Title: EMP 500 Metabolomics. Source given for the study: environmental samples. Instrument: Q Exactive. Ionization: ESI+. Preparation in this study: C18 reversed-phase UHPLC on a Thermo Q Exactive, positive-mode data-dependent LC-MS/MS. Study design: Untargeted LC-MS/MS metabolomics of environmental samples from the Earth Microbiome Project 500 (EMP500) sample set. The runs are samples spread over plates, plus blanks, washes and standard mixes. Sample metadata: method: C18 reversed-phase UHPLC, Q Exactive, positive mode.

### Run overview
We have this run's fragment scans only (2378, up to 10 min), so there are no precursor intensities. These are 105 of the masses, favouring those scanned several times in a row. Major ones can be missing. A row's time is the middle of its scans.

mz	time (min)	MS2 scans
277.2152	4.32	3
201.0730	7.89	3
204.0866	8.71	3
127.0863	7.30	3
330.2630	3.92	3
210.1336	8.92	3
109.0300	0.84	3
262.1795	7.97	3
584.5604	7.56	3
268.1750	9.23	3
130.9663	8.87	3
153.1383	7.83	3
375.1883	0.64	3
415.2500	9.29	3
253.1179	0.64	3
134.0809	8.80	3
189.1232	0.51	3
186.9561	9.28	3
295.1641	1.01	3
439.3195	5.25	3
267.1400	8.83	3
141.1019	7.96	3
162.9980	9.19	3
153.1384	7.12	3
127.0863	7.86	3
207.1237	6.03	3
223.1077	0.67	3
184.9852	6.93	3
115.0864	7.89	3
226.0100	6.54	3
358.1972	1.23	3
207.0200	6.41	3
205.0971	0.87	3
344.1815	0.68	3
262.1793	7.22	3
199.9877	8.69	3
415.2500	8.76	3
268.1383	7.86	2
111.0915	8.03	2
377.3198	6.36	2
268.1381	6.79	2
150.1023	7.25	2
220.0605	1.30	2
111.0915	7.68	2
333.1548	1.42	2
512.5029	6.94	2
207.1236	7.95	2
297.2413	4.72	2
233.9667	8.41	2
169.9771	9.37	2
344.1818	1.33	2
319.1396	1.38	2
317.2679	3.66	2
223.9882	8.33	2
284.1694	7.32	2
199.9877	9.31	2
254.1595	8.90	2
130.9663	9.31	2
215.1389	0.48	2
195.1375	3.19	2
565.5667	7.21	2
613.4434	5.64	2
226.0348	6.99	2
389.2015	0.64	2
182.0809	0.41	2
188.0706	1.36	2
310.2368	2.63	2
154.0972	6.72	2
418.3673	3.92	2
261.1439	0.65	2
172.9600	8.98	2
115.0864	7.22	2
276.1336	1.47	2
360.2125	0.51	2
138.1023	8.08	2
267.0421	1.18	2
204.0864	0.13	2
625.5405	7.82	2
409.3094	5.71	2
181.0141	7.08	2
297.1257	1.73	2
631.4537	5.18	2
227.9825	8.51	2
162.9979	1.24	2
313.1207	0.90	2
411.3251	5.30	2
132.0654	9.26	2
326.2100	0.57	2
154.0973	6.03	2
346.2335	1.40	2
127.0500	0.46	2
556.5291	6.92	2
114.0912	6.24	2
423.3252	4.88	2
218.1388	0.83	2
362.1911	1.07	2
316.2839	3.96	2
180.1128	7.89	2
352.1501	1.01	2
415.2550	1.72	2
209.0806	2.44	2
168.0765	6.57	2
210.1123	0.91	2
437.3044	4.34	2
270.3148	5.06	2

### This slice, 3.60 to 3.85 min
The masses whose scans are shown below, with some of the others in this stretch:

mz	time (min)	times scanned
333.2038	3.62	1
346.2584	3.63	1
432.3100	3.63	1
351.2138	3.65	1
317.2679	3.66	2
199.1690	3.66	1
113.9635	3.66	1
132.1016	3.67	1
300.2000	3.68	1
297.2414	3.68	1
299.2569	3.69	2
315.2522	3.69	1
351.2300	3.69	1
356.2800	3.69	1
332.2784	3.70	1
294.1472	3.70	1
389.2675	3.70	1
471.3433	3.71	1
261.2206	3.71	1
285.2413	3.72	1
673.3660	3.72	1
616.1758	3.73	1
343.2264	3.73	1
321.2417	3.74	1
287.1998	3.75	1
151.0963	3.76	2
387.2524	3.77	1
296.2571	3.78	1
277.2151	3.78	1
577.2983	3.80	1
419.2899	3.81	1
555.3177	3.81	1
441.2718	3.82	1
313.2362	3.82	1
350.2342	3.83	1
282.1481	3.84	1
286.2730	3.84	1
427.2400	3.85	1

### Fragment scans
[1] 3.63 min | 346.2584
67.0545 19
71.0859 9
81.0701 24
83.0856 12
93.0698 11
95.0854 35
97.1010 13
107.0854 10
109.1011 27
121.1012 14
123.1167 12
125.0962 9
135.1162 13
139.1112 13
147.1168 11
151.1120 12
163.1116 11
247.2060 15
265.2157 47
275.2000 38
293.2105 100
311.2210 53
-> Level 3: related to the [M+NH4]+ ion of alprostadil, CCCCCC(O)C=CC1C(O)CC(=O)C1CCCCCCC(=O)O, with -C2H2 (-26.0157 Da). (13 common, 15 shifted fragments) Ion C18H36NO5+, neutral C18H32O5. Treat the relationship as a lead only.
Fragment ions:
67.0545 = C5H7+
81.0701 = C6H9+
83.0856 = C6H11+
93.0698 = C7H9+
95.0854 = C7H11+
97.1010 = C7H13+
107.0854 = C8H11+
109.1011 = C8H13+
121.1012 = C9H13+
123.1167 = C9H15+
135.1162 = C10H15+
147.1168 = C11H15+
151.1120 = C10H15O+
163.1116 = C11H15O+
247.2060 = C17H27O+
265.2157 = C17H29O2+
275.2000 = C18H27O2+
293.2105 = C18H29O3+ (2 H2O + NH3 lost)
311.2210 = C18H31O4+ (H2O + NH3 lost)

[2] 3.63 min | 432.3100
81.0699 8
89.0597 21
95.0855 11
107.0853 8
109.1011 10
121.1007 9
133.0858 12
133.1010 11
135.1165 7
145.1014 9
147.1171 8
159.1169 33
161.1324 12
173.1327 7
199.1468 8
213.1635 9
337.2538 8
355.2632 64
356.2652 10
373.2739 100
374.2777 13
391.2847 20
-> Ion formula C26H42NO4+; adduct and structure open. Another ion of the same compound would help confirm this.
Fragment ions:
81.0699 = C6H9+
95.0855 = C7H11+
107.0853 = C8H11+
109.1011 = C8H13+
121.1007 = C9H13+
133.1010 = C10H13+
135.1165 = C10H15+
145.1014 = C11H13+
147.1171 = C11H15+
159.1169 = C12H15+
161.1324 = C12H17+
173.1327 = C13H17+
213.1635 = C16H21+
337.2538 = C24H33O+
355.2632 = C24H35O2+ (C2H7NO2 lost)
373.2739 = C24H37O3+ (C2H5NO lost)
391.2847 = C24H39O4+ (C2H3N lost)

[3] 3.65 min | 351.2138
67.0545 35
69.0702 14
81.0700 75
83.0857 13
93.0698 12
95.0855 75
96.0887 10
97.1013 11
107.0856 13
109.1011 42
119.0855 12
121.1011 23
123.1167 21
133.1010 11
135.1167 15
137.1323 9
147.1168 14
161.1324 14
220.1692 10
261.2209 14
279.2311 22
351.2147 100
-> Elutes with scan 1, and the two masses fit one molecule, C18H32O5, as [M+NH4]+ there and [M+Na]+ here. So this ion is probably C18H32NaO5+.
Fragment ions:
67.0545 = C5H7+
69.0702 = C5H9+
81.0700 = C6H9+
83.0857 = C6H11+
93.0698 = C7H9+
95.0855 = C7H11+
97.1013 = C7H13+
107.0856 = C8H11+
109.1011 = C8H13+
119.0855 = C9H11+
121.1011 = C9H13+
123.1167 = C9H15+
133.1010 = C10H13+
135.1167 = C10H15+
137.1323 = C10H17+
147.1168 = C11H15+
161.1324 = C12H17+
351.2147 = C18H32NaO5+ precursor

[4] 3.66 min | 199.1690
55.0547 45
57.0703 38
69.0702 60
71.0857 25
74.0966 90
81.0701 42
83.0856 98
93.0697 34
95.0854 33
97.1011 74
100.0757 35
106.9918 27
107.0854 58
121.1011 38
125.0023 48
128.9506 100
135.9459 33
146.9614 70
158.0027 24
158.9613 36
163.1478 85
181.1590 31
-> Ion formula C12H23O2+; adduct and structure open.
Fragment ions:
55.0547 = C4H7+
57.0703 = C4H9+
69.0702 = C5H9+
71.0857 = C5H11+
81.0701 = C6H9+
83.0856 = C6H11+
93.0697 = C7H9+
95.0854 = C7H11+
97.1011 = C7H13+
107.0854 = C8H11+
121.1011 = C9H13+
163.1478 = C12H19+ (2 H2O lost)
181.1590 = C12H21O+ (H2O lost)

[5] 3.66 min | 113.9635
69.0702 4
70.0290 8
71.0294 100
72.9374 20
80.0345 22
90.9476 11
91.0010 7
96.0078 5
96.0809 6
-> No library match. Formula: undetermined.

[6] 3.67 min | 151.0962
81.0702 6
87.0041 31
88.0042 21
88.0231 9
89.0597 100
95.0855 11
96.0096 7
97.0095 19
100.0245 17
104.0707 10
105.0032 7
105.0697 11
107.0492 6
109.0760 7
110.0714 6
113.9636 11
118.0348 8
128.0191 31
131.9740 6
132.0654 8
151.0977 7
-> [M+H]+ of C6H14O4; best candidate, uncertain: Triethylene glycol, OCCOCCOCCO. Some main peaks are unassigned, so the spectrum may be mixed.

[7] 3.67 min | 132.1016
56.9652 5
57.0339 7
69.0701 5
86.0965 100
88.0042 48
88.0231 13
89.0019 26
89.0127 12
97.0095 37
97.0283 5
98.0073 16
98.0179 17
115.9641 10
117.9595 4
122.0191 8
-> Ion C6H14NO2+, likely [M+H]+ of C6H13NO2; structure open. Some main peaks are unassigned, so the spectrum may be mixed.

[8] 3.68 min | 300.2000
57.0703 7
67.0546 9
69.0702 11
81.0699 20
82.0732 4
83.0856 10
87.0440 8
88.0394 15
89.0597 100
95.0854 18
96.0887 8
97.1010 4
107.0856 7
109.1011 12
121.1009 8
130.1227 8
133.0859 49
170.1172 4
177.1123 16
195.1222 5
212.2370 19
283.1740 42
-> [M+NH4]+ of C12H26O7; best candidate, uncertain: Hexaethylene glycol, OCCOCCOCCOCCOCCOCCO. Class: Organooxygen compounds.
Chance of each structure for C12H26O7 [M+NH4]+:
Hexaethylene glycol, OCCOCCOCCOCCOCCOCCO: 0.68
not listed: 0.32
Fragment ions:
57.0703 = C4H9+
67.0546 = C5H7+
69.0702 = C5H9+
81.0699 = C6H9+
83.0856 = C6H11+
87.0440 = C4H7O2+
89.0597 = C4H9O2+
95.0854 = C7H11+
97.1010 = C7H13+
107.0856 = C8H11+
109.1011 = C8H13+
121.1009 = C9H13+
133.0859 = C6H13O3+
170.1172 = C9H16NO2+
195.1222 = C8H19O5+
283.1740 = C12H27O7+ (NH3 lost)

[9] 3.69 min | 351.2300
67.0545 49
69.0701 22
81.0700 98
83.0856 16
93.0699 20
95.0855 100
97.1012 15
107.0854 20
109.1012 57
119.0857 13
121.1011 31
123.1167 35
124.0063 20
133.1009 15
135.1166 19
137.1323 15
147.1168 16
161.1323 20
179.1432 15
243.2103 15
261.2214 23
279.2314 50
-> Ion formula probably C24H31O2+. May be an in-source fragment.
Fragment ions:
67.0545 = C5H7+
69.0701 = C5H9+
81.0700 = C6H9+
83.0856 = C6H11+
93.0699 = C7H9+
95.0855 = C7H11+
97.1012 = C7H13+
107.0854 = C8H11+
109.1012 = C8H13+
119.0857 = C9H11+
121.1011 = C9H13+
123.1167 = C9H15+
133.1009 = C10H13+
135.1166 = C10H15+
137.1323 = C10H17+
147.1168 = C11H15+
161.1323 = C12H17+
179.1432 = C12H19O+
243.2103 = C18H27+

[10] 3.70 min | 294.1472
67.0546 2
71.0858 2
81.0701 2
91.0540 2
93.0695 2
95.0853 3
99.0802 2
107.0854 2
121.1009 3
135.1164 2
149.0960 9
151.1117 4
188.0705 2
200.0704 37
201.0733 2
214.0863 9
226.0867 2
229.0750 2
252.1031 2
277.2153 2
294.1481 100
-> Ion C19H20NO2+, likely [M+H]+ of C19H19NO2; structure open. Class: Pyridines and derivatives.
Chance of each structure for C19H19NO2 [M+H]+:
Citridone A, CC1=CC2(C)Oc3c(-c4ccccc4)c[nH]c(=O)c3C2C1C: 0.12
tersone E, CC1=CC2(C)Oc3ncc(-c4ccccc4)c(O)c3C2C1C: 0.07
not listed: 0.81
Fragment ions:
67.0546 = C5H7+
71.0858 = C5H11+
81.0701 = C6H9+
91.0540 = C7H7+
93.0695 = C7H9+
95.0853 = C7H11+
99.0802 = C6H11O+
107.0854 = C8H11+
121.1009 = C9H13+
135.1164 = C10H15+
149.0960 = C10H13O+
151.1117 = C10H15O+
188.0705 = C11H10NO2+
200.0704 = C12H10NO2+ (C7H10 lost)
214.0863 = C13H12NO2+ (C6H8 lost)
226.0867 = C14H12NO2+ (C5H8 lost)
252.1031 = C16H14NO2+ (C3H6 lost)
294.1481 = C19H20NO2+ precursor

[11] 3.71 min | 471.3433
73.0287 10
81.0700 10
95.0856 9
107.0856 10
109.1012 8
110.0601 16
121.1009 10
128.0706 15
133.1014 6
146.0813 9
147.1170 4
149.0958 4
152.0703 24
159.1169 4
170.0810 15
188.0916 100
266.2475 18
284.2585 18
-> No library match. Formula candidates: C25H47N2O6+ 0.15. Low-mass fragments fit 146.0813 C6H12NO3+, 133.1014 C10H13+, 121.1009 C9H13+, 109.1012 C8H13+, 107.0856 C8H11+, 95.0856 C7H11+, 81.0700 C6H9+, 73.0287 C3H5O2+.

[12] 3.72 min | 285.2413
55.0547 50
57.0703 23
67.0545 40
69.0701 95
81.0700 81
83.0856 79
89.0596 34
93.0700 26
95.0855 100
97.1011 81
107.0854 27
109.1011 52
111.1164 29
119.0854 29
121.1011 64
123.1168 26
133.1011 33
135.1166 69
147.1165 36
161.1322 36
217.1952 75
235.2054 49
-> Ion formula C17H33O3+; adduct and structure open. Class: Fatty Acyls.
Fragment ions:
55.0547 = C4H7+
57.0703 = C4H9+
67.0545 = C5H7+
69.0701 = C5H9+
81.0700 = C6H9+
83.0856 = C6H11+
93.0700 = C7H9+
95.0855 = C7H11+
97.1011 = C7H13+
107.0854 = C8H11+
109.1011 = C8H13+
111.1164 = C8H15+
119.0854 = C9H11+
121.1011 = C9H13+
123.1168 = C9H15+
133.1011 = C10H13+
135.1166 = C10H15+
147.1165 = C11H15+
217.1952 = C16H25+
235.2054 = C16H27O+

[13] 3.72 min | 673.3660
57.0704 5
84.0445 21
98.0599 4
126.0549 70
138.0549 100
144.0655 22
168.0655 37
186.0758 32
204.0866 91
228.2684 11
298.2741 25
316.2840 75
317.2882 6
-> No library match. Formula: undetermined. Low-mass fragments fit 144.0655 C6H10NO3+, 84.0445 C4H6NO+.

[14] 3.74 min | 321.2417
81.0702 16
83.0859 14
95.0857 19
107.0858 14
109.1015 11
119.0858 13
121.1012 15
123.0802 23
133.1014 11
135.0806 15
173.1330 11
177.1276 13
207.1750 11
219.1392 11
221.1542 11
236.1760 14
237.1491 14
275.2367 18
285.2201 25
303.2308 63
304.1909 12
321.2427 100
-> Ion formula probably C20H33O3+. A better scan would help confirm this.
Fragment ions:
81.0702 = C6H9+
83.0859 = C6H11+
95.0857 = C7H11+
107.0858 = C8H11+
109.1015 = C8H13+
119.0858 = C9H11+
121.1012 = C9H13+
123.0802 = C8H11O+
133.1014 = C10H13+
135.0806 = C9H11O+
173.1330 = C13H17+
177.1276 = C12H17O+
207.1750 = C14H23O+
221.1542 = C14H21O2+
236.1760 = C15H24O2+•
237.1491 = C14H21O3+ (C6H12 lost)
275.2367 = C19H31O+ (CH2O2 lost)
285.2201 = C20H29O+ (2 H2O lost)
303.2308 = C20H31O2+ (H2O lost)
321.2427 = C20H33O3+ precursor

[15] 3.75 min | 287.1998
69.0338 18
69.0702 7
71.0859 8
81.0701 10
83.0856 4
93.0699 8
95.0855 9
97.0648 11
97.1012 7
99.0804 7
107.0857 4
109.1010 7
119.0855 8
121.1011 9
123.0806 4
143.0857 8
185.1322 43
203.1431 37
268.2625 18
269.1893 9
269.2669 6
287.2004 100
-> Ion formula probably C19H27O2+.
Fragment ions:
69.0338 = C4H5O+
69.0702 = C5H9+
71.0859 = C5H11+
81.0701 = C6H9+
83.0856 = C6H11+
93.0699 = C7H9+
95.0855 = C7H11+
97.0648 = C6H9O+
97.1012 = C7H13+
99.0804 = C6H11O+
107.0857 = C8H11+
109.1010 = C8H13+
119.0855 = C9H11+
121.1011 = C9H13+
123.0806 = C8H11O+
143.0857 = C11H11+
185.1322 = C14H17+
203.1431 = C14H19O+ (C5H8O lost)
269.1893 = C19H25O+ (H2O lost)
287.2004 = C19H27O2+ precursor

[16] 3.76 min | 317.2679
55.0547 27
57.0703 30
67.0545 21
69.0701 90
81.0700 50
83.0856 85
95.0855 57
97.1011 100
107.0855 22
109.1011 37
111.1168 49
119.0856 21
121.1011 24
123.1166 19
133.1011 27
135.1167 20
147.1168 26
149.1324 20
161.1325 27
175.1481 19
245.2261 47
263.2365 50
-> Ion C18H37O4+, likely [M+H]+ of C18H36O4; structure open. Class: Fatty Acyls.
Fragment ions:
55.0547 = C4H7+
57.0703 = C4H9+
67.0545 = C5H7+
69.0701 = C5H9+
81.0700 = C6H9+
83.0856 = C6H11+
95.0855 = C7H11+
97.1011 = C7H13+
107.0855 = C8H11+
109.1011 = C8H13+
111.1168 = C8H15+
119.0856 = C9H11+
121.1011 = C9H13+
123.1166 = C9H15+
133.1011 = C10H13+
135.1167 = C10H15+
147.1168 = C11H15+
149.1324 = C11H17+
161.1325 = C12H17+
245.2261 = C18H29+
263.2365 = C18H31O+ (3 H2O lost)

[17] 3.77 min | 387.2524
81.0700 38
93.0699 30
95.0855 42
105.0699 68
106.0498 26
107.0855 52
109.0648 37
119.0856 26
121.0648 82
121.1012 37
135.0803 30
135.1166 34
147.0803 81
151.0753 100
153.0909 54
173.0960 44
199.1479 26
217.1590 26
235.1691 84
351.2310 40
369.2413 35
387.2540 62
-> Ion C24H35O4+, likely [M+H]+ of C24H34O4; structure open. Class: Steroids and steroid derivatives.
Chance of each structure for C24H34O4 [M+H]+:
7alpha-Hydroxy-3-oxochola-1,4-dien-24-oic Acid, CC(CCC(=O)O)C1CCC2C3C(O)CC4=CC(=O)C=CC4(C)C3CCC12C: 0.17
CC12C=CC(=O)C=C1CCC1C2CCC2(C)C(C(CO)CCC(=O)O)CCC12: 0.06
not listed: 0.77
Fragment ions:
81.0700 = C6H9+
93.0699 = C7H9+
95.0855 = C7H11+
105.0699 = C8H9+
107.0855 = C8H11+
109.0648 = C7H9O+
119.0856 = C9H11+
121.0648 = C8H9O+
121.1012 = C9H13+
135.0803 = C9H11O+
135.1166 = C10H15+
147.0803 = C10H11O+
151.0753 = C9H11O2+
153.0909 = C9H13O2+
173.0960 = C12H13O+
199.1479 = C15H19+
217.1590 = C15H21O+
235.1691 = C15H23O2+
351.2310 = C24H31O2+ (2 H2O lost)
369.2413 = C24H33O3+ (H2O lost)
387.2540 = C24H35O4+ precursor

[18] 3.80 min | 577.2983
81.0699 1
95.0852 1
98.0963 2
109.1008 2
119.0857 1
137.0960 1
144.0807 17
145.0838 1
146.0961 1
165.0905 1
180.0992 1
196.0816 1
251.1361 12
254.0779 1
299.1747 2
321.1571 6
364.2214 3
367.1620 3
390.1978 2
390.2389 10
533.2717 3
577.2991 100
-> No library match. Formula: undetermined. Low-mass fragments fit 146.0961 C10H12N+, 144.0807 C10H10N+, 109.1008 C8H13+, 98.0963 C6H12N+, 95.0852 C7H11+, 81.0699 C6H9+.

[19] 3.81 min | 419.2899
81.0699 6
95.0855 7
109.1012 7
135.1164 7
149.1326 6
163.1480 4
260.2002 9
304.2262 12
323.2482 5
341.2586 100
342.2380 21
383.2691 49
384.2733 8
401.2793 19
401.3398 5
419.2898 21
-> Ion formula C24H39N2O4+; adduct and structure open.
Fragment ions:
81.0699 = C6H9+
95.0855 = C7H11+
109.1012 = C8H13+
135.1164 = C10H15+
149.1326 = C11H17+
163.1480 = C12H19+
260.2002 = C17H26NO+
304.2262 = C19H30NO2+
323.2482 = C22H31N2+
341.2586 = C22H33N2O+ (C2H6O3 lost)
383.2691 = C24H35N2O2+ (2 H2O lost)
401.2793 = C24H37N2O3+ (H2O lost)
419.2898 = C24H39N2O4+ precursor

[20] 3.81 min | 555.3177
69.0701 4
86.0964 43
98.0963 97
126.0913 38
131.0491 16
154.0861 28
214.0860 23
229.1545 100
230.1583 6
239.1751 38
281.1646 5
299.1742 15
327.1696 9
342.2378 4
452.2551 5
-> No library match. Formula: undetermined. Low-mass fragments fit 98.0963 C6H12N+, 86.0964 C5H12N+.

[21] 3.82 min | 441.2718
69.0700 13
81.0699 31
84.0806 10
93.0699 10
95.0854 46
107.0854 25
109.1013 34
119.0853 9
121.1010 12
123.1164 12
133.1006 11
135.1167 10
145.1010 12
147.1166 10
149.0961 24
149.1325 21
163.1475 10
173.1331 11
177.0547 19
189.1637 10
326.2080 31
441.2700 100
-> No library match. Formula candidates: C19H42N2O7P+ 0.16. Low-mass fragments fit 173.1331 C13H17+, 163.1475 C12H19+, 149.1325 C11H17+, 147.1166 C11H15+, 145.1010 C11H13+, 135.1167 C10H15+, 133.1006 C10H13+, 123.1164 C9H15+, 121.1010 C9H13+, 119.0853 C9H11+, 109.1013 C8H13+, 107.0854 C8H11+, 95.0854 C7H11+, 93.0699 C7H9+, 84.0806 C5H10N+, 81.0699 C6H9+, 69.0700 C5H9+.

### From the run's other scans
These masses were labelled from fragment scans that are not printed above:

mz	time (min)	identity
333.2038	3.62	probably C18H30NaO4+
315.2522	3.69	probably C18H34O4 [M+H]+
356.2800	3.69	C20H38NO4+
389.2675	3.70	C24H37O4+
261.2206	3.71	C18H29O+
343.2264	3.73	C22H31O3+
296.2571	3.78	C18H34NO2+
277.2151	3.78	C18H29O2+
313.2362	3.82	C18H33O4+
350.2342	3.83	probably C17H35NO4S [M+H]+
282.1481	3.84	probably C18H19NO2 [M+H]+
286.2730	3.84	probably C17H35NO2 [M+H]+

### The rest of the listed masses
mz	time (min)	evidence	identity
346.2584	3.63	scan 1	probably C18H32O5 [M+NH4]+
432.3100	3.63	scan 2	probably C26H42NO4+
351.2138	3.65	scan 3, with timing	probably [M+Na]+ of the molecule that gives 346.2584 (C18H32O5)
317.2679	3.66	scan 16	probably C18H36O4 [M+H]+
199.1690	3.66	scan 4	C12H23O2+
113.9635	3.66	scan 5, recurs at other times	no label (perhaps background, or a peak's tail)
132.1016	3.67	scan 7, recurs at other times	probably C6H13NO2 [M+H]+ (the spectrum may be mixed) (perhaps background, or a peak's tail)
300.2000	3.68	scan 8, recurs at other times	tentatively Hexaethylene glycol, C12H26O7 [M+NH4]+, usually a lab contaminant (perhaps background, or a peak's tail)
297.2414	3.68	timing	probably [M+H-H2O]+ of the molecule that gives 315.2522 (C18H34O4)
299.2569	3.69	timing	probably [M+H-H2O]+ of the molecule that gives 317.2679 (C18H36O4)
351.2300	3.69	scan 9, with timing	probably [M+H-2H2O]+ of the molecule that gives 387.2524 (C24H34O4)
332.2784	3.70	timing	probably [M+NH4]+ of the molecule that gives 315.2522 (C18H34O4)
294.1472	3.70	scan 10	probably C19H19NO2 [M+H]+
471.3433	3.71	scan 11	no label
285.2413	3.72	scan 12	C17H33O3+
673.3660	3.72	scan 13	no label
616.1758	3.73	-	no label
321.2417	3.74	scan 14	tentatively C20H33O3+
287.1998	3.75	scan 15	tentatively C19H27O2+
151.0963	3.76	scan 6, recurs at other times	tentatively Triethylene glycol, C6H14O4 [M+H]+ (the spectrum may be mixed), usually a lab contaminant (perhaps background, or a peak's tail)
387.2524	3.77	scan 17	probably C24H34O4 [M+H]+
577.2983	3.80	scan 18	no label
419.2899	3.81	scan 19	C24H39N2O4+
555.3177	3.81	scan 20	no label
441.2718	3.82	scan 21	no label
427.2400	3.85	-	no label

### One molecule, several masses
- At 3.63 min, 2 masses probably come from one molecule, C18H32O5: 346.2584 [M+NH4]+ and 351.2138 [M+Na]+.
- At 3.66 min, 2 masses probably come from one molecule, C18H36O4: 317.2679 [M+H]+ and 299.2569 [M+H-H2O]+.
- At 3.69 min, 3 masses probably come from one molecule, C18H34O4: 315.2522 [M+H]+, 332.2784 [M+NH4]+ and 297.2414 [M+H-H2O]+.
- At 3.77 min, 2 masses probably come from one molecule, C24H34O4: 387.2524 [M+H]+ and 351.2300 [M+H-2H2O]+.